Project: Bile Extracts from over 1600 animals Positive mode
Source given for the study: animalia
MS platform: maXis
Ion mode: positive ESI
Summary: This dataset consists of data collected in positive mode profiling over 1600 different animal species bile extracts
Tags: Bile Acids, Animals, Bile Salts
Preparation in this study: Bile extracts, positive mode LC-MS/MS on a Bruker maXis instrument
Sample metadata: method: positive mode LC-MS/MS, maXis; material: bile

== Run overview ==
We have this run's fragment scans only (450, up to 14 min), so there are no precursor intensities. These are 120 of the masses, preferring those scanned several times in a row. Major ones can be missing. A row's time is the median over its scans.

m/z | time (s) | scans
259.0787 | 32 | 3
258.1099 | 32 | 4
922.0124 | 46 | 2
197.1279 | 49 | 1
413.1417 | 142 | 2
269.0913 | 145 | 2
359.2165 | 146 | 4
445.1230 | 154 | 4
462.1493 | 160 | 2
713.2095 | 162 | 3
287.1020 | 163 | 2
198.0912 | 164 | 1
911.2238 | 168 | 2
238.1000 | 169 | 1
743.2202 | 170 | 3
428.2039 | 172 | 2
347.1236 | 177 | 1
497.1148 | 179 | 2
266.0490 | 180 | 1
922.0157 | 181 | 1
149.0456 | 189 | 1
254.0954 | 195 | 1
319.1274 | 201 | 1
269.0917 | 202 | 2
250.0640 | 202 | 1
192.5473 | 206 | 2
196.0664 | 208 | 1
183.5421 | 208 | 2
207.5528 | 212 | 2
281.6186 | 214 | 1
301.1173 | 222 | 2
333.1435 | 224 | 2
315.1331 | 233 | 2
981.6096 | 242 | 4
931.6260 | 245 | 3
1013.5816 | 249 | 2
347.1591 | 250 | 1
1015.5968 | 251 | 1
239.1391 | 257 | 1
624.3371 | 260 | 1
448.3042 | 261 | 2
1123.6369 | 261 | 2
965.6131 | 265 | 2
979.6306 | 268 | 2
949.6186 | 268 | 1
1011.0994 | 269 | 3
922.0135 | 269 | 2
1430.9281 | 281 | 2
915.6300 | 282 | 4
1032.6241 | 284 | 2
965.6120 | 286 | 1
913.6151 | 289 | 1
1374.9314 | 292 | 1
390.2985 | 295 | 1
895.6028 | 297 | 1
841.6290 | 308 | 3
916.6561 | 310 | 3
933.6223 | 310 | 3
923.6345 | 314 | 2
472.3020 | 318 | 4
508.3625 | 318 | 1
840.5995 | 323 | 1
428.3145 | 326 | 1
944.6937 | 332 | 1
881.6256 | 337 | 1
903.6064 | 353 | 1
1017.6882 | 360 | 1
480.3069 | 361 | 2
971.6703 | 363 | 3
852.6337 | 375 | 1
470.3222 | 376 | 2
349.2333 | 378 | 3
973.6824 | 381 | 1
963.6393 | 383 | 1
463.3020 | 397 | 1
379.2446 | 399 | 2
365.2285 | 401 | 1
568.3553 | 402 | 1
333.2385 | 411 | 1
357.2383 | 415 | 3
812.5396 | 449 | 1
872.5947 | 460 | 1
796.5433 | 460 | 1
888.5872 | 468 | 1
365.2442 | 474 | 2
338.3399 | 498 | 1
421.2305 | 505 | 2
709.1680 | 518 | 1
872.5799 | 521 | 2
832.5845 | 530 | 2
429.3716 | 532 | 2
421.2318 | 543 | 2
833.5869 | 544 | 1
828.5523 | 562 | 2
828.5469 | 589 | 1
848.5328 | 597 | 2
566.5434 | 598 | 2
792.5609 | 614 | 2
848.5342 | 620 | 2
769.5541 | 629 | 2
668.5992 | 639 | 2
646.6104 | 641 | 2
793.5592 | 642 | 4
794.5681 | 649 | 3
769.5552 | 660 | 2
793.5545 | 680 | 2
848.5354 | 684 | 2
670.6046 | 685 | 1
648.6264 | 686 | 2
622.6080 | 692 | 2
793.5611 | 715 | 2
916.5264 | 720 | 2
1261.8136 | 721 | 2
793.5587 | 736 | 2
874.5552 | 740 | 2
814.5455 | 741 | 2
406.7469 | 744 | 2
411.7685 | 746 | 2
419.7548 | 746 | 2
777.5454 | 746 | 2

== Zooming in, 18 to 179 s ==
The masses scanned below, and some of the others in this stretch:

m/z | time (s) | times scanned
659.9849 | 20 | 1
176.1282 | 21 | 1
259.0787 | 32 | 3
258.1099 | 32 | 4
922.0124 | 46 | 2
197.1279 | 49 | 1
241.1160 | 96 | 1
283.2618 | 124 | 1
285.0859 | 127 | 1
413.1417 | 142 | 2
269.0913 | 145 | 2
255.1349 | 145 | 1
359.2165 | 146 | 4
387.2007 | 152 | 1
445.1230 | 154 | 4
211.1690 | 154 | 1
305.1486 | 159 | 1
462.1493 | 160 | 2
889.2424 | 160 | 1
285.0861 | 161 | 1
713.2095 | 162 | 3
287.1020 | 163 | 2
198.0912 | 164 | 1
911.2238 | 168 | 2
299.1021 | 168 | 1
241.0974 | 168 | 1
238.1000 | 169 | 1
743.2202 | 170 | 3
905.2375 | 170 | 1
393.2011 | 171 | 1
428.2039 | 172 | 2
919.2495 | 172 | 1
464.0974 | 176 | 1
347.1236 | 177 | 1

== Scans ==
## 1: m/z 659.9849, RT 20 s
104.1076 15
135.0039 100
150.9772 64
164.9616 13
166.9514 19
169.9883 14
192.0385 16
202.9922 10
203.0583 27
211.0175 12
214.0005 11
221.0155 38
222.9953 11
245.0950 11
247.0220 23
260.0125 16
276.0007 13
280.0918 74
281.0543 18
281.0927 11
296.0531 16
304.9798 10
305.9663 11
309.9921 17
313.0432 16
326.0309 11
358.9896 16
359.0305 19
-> Reads as inorganic or metal-containing ion. A better scan would help confirm this.

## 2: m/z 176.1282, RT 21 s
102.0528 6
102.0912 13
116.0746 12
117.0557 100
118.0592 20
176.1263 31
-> C8H18NO3+; most likely C8H17NO3 as [M+H]+. No structure assigned.
Peaks: 102.0912 C5H12NO+ (C3H6O2 lost); 117.0557 C5H9O3+ (C3H9N lost); 176.1263 C8H18NO3+ (precursor)

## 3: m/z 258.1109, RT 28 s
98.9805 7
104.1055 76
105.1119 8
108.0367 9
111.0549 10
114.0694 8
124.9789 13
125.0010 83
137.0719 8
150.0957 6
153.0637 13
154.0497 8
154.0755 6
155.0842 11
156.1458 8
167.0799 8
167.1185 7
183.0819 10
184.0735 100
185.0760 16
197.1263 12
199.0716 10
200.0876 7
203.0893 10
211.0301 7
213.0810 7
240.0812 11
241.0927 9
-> Best ion formula, uncertain: C8H21NO6P+.
Peaks: 104.1055 C5H14NO+; 125.0010 C2H6O4P+; 154.0497 C7H8NO3+; 155.0842 C5H16O3P+; 199.0716 C6H16O5P+ (C2H5NO lost)

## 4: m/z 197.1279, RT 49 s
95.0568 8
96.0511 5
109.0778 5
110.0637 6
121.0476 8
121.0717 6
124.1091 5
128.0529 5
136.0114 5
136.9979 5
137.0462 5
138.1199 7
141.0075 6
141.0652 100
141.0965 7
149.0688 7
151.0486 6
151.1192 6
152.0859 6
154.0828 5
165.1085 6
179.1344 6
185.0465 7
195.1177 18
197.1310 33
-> Best ion formula, uncertain: C10H17N2O2+.
Peaks: 141.0652 C6H9N2O2+ (C4H8 lost)

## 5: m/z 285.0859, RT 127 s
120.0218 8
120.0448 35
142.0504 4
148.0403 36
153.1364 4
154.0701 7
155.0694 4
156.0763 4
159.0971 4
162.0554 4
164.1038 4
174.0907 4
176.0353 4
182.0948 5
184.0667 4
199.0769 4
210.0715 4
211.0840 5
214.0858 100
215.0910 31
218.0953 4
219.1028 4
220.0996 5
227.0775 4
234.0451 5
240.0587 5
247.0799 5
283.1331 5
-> C15H13N2O4+; most likely C15H12N2O4 as [M+H]+. No structure assigned. Likely class: Azolidines.
Peaks: 120.0448 C7H6NO+; 148.0403 C8H6NO2+; 182.0948 C13H12N+; 199.0769 C13H11O2+ (C2H2N2O2 lost); 214.0858 C13H12NO2+ (C2HNO2 lost)

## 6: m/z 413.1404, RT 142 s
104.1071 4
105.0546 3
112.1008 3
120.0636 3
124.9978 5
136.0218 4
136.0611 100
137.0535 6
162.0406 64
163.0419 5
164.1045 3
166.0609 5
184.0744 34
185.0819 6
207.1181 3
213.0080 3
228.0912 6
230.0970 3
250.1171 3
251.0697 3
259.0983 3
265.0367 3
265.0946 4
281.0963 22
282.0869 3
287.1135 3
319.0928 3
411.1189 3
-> Mass differences fit C5H8O4 to 281.0963. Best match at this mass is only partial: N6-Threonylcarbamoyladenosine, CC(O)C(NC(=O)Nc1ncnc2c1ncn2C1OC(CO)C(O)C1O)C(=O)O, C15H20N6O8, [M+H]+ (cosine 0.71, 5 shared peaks).

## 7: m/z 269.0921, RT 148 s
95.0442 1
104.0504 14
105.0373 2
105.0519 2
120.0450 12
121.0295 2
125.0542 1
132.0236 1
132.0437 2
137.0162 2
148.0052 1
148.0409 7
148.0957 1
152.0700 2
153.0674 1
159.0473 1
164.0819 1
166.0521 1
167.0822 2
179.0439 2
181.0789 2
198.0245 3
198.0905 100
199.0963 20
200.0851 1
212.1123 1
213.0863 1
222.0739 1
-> Likely 5-(4-Hydroxyphenyl)-5-phenylhydantoin, O=C1NC(=O)C(c2ccccc2)(c2ccc(O)cc2)N1 or a close isomer (C15H12N2O3, [M+H]+).
Peaks: 104.0504 C7H6N+; 120.0450 C7H6NO+; 198.0905 C13H12NO+ (C2HNO2 lost)
Chance of each structure for C15H12N2O3 [M+H]+: 5-(4-Hydroxyphenyl)-5-phenylhydantoin, O=C1NC(=O)C(c2ccccc2)(c2ccc(O)cc2)N1: 0.38; 3'-HPPH, O=C1NC(=O)C(c2ccccc2)(c2cccc(O)c2)N1: 0.18; none of these: 0.44

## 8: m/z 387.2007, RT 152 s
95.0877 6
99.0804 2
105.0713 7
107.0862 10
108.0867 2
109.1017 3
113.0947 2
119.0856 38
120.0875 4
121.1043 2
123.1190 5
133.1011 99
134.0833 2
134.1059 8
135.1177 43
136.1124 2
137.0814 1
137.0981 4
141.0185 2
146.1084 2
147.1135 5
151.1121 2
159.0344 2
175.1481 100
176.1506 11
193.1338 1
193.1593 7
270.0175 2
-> C19H31O8+; most likely C19H30O8 as [M+H]+. No structure assigned.
Peaks: 107.0862 C8H11+; 119.0856 C9H11+; 133.1011 C10H13+; 135.1177 C10H15+; 175.1481 C13H19+; 193.1593 C13H21O+

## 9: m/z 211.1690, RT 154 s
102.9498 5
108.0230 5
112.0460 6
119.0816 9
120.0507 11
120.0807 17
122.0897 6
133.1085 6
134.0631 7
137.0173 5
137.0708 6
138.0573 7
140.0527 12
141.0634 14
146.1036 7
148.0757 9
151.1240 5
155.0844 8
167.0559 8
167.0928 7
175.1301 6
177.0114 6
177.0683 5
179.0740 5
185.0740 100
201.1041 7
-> Small ions: 151.1240 C9H15N2+.

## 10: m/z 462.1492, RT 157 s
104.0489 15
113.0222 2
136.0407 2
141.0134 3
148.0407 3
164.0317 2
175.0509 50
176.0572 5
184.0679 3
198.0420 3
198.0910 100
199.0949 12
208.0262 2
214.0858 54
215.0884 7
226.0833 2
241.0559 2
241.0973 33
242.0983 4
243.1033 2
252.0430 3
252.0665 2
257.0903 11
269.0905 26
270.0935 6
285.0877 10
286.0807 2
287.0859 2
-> Likely O=C1NC(=O)C(c2ccccc2)(c2ccc(OC3OC(C(=O)O)C(O)C(O)C3O)cc2)N1 or a close isomer (C21H20N2O9, [M+NH4]+). Likely class: Organooxygen compounds.
Peaks: 104.0489 C7H6N+; 175.0509 C9H7N2O2+; 198.0910 C13H12NO+; 214.0858 C13H12NO2+; 241.0973 C14H13N2O2+; 257.0903 C14H13N2O3+; 269.0905 C15H13N2O3+

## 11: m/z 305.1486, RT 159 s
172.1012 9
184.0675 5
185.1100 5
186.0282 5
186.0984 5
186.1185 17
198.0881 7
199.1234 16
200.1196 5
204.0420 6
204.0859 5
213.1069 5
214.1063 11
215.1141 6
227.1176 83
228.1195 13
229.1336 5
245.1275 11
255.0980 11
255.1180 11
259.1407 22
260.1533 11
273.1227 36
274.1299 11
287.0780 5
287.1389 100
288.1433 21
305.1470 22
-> Best ion formula, uncertain: C16H21N2O4+.
Peaks: 199.1234 C13H15N2+; 214.1063 C10H16NO4+ (C6H5N lost); 227.1176 C14H15N2O+ (C2H6O3 lost); 229.1336 C14H17N2O+ (C2H4O3 lost); 245.1275 C14H17N2O2+ (C2H4O2 lost); 273.1227 C15H17N2O3+ (CH4O lost); 287.1389 C16H19N2O3+ (H2O lost); 305.1470 C16H21N2O4+ (precursor)

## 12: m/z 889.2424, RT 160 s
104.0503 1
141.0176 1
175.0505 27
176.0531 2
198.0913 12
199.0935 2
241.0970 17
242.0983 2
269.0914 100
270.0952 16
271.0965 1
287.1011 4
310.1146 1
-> [2M+H]+ of C21H20N2O9; a weak lead is O=C1NC(=O)C(c2ccccc2)(c2ccc(OC3OC(C(=O)O)C(O)C(O)C3O)cc2)N1 or something close to it. This ion alone may not settle the call.
Peaks: 175.0505 C9H7N2O2+; 198.0913 C13H12NO+; 241.0970 C14H13N2O2+; 269.0914 C15H13N2O3+

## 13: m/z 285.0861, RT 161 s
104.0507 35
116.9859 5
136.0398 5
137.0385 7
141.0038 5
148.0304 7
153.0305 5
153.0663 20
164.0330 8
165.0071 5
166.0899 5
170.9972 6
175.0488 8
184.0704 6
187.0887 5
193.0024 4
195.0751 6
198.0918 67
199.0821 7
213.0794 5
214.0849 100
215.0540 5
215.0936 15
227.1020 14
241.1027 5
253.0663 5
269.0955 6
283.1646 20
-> C15H13N2O4+; most likely C15H12N2O4 as [M+H]+. No structure assigned. Likely class: Azolidines.
Peaks: 104.0507 C7H6N+; 136.0398 C7H6NO2+; 153.0305 C6H5N2O3+; 153.0663 C7H9N2O2+; 164.0330 C8H6NO3+; 175.0488 C9H7N2O2+; 198.0918 C13H12NO+ (C2HNO3 lost); 214.0849 C13H12NO2+ (C2HNO2 lost)
Chance of each structure for C15H12N2O4 [M+H]+: Phenytoin catechol, O=C1NC(=O)C(c2ccccc2)(c2ccc(O)c(O)c2)N1: 0.37; 5,5-Bis(4-hydroxyphenyl)hydantoin, O=C1NC(=O)C(c2ccc(O)cc2)(c2ccc(O)cc2)N1: 0.16; O=C1NC(=O)C(c2ccc(O)cc2)(c2ccccc2O)N1: 0.03; O=C1NC(=O)C(c2ccccc2)(c2cc(O)cc(O)c2)N1 (in silico): 0.03; none of these: 0.41

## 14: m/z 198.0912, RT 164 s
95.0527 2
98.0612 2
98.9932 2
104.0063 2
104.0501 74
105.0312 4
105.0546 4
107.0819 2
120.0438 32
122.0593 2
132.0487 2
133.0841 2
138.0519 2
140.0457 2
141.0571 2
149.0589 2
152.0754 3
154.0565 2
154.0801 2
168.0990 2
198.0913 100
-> C13H12NO+; most likely C13H11NO as [M+H]+. No structure assigned.
Peaks: 104.0501 C7H6N+ (C6H6O lost); 120.0438 C7H6NO+ (C6H6 lost); 198.0913 C13H12NO+ (precursor)

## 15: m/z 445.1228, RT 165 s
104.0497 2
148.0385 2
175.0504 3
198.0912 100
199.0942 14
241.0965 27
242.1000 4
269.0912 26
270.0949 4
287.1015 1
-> Ion formula C21H21N2O9+; adduct and structure open. This ion alone may not settle the call.
Peaks: 198.0912 C13H12NO+; 241.0965 C14H13N2O2+; 269.0912 C15H13N2O3+

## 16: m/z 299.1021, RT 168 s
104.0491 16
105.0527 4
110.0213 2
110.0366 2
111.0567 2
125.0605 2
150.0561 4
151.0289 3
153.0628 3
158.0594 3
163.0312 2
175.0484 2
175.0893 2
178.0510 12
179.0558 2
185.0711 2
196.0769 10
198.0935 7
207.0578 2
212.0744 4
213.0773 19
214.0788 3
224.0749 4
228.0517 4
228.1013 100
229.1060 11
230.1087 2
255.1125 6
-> C16H15N2O4+; most likely C16H14N2O4 as [M+H]+. No structure assigned.
Peaks: 104.0491 C7H6N+; 150.0561 C8H8NO2+; 178.0510 C9H8NO3+; 196.0769 C13H10NO+; 228.1013 C14H14NO2+ (C2HNO2 lost); 255.1125 C15H15N2O2+ (CO2 lost)
Chance of each structure for C16H14N2O4 [M+H]+: COc1cc(C2(c3ccccc3)NC(=O)NC2=O)ccc1O: 0.13; COc1ccc(C2(c3ccccc3)NC(=O)NC2=O)cc1O: 0.13; none of these: 0.74

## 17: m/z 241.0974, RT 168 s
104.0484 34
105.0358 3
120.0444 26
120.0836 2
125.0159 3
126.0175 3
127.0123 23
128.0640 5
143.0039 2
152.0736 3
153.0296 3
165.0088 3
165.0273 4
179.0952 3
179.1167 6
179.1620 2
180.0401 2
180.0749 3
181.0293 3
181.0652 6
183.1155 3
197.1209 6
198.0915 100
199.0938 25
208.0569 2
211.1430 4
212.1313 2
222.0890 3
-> C14H13N2O2+; most likely C14H12N2O2 as [M+H]+. No structure assigned.
Peaks: 104.0484 C7H6N+; 120.0444 C7H6NO+; 181.0652 C13H9O+ (CH4N2O lost); 198.0915 C13H12NO+ (HNCO lost)

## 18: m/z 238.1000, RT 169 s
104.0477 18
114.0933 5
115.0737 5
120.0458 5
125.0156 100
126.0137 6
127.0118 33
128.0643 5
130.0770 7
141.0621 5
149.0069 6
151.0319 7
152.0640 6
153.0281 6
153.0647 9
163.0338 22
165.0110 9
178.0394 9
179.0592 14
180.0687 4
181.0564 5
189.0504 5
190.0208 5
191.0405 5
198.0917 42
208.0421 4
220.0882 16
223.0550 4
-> Tentatively Ketamine, CNC1(c2ccccc2Cl)CCCCC1=O (C13H16ClNO, [M+H]+). Some main peaks are unassigned, so the spectrum may be mixed.

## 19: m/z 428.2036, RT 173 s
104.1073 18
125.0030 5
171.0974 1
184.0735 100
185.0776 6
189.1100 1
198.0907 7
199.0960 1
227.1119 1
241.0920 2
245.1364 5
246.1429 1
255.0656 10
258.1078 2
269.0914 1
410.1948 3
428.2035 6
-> Likely the lipid LPC 9:1;O2 (C17H34NO9P, [M+H]+).
Peaks: 104.1073 C5H14NO+; 198.0907 C13H12NO+; 245.1364 C12H21O5+; 428.2035 C17H35NO9P+ (precursor)

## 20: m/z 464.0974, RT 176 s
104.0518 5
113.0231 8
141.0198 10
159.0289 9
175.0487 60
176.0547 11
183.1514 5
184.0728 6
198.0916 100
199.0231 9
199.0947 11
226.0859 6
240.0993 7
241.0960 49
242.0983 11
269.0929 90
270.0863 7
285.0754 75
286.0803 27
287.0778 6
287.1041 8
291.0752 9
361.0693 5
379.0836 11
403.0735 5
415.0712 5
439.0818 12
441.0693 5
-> Small ions: 113.0231 C5H5O3+. Ranked ion formulas (unconfirmed): C21H22NO9S+, score 0.15.

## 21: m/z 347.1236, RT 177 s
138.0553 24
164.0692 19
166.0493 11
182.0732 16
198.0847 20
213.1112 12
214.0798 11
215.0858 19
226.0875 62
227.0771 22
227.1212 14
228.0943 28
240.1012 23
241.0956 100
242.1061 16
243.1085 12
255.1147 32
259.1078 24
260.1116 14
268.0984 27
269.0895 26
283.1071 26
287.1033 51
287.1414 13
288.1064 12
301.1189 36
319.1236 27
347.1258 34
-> Best ion formula, uncertain: C17H19N2O6+.
Peaks: 138.0553 C7H8NO2+; 164.0692 C9H10NO2+; 166.0493 C8H8NO3+; 226.0875 C14H12NO2+; 240.1012 C15H14NO2+; 241.0956 C14H13N2O2+; 255.1147 C15H15N2O2+ (C2H4O4 lost); 259.1078 C14H15N2O3+ (C3H4O3 lost); 268.0984 C16H14NO3+ (CH5NO3 lost); 283.1071 C16H15N2O3+ (CH2O2 + H2O lost); 287.1033 C15H15N2O4+ (C2H4O2 lost); 301.1189 C16H17N2O4+ (CH2O2 lost); 347.1258 C17H19N2O6+ (precursor)

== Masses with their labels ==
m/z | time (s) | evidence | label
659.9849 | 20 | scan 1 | probably an inorganic or metal-containing ion
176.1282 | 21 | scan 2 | probably C8H17NO3 [M+H]+
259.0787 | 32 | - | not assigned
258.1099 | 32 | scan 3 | tentatively C8H21NO6P+
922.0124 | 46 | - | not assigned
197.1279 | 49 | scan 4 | tentatively C10H17N2O2+
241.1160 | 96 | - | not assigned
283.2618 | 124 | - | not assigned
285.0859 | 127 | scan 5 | probably C15H12N2O4 [M+H]+
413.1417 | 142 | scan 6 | not assigned
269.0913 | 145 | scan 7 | likely 5-(4-Hydroxyphenyl)-5-phenylhydantoin or an isomer, C15H12N2O3 [M+H]+
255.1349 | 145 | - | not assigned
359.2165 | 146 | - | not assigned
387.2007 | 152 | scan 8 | probably C19H30O8 [M+H]+
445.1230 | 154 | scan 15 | probably C21H21N2O9+
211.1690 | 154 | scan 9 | not assigned
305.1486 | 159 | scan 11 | tentatively C16H21N2O4+
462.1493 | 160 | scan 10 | likely O=C1NC(=O)C(c2ccccc2)(c2ccc(OC3OC(C(=O)O)C(O)C(O)C3O)cc2)N1 or an isomer, C21H20N2O9 [M+NH4]+
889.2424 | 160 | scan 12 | tentatively O=C1NC(=O)C(c2ccccc2)(c2ccc(OC3OC(C(=O)O)C(O)C(O)C3O)cc2)N1 or an isomer, C21H20N2O9 [2M+H]+
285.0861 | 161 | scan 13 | probably C15H12N2O4 [M+H]+
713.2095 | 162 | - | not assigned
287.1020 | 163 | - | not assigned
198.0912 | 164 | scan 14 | probably C13H11NO [M+H]+
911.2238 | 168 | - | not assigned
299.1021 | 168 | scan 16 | probably C16H14N2O4 [M+H]+
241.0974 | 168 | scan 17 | probably C14H12N2O2 [M+H]+
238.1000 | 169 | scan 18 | tentatively Ketamine, C13H16ClNO [M+H]+ (the spectrum may be mixed)
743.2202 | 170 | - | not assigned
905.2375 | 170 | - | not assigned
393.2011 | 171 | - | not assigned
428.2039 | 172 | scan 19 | likely LPC 9:1;O2, C17H34NO9P [M+H]+
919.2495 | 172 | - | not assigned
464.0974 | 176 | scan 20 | not assigned
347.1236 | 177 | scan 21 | tentatively C17H19N2O6+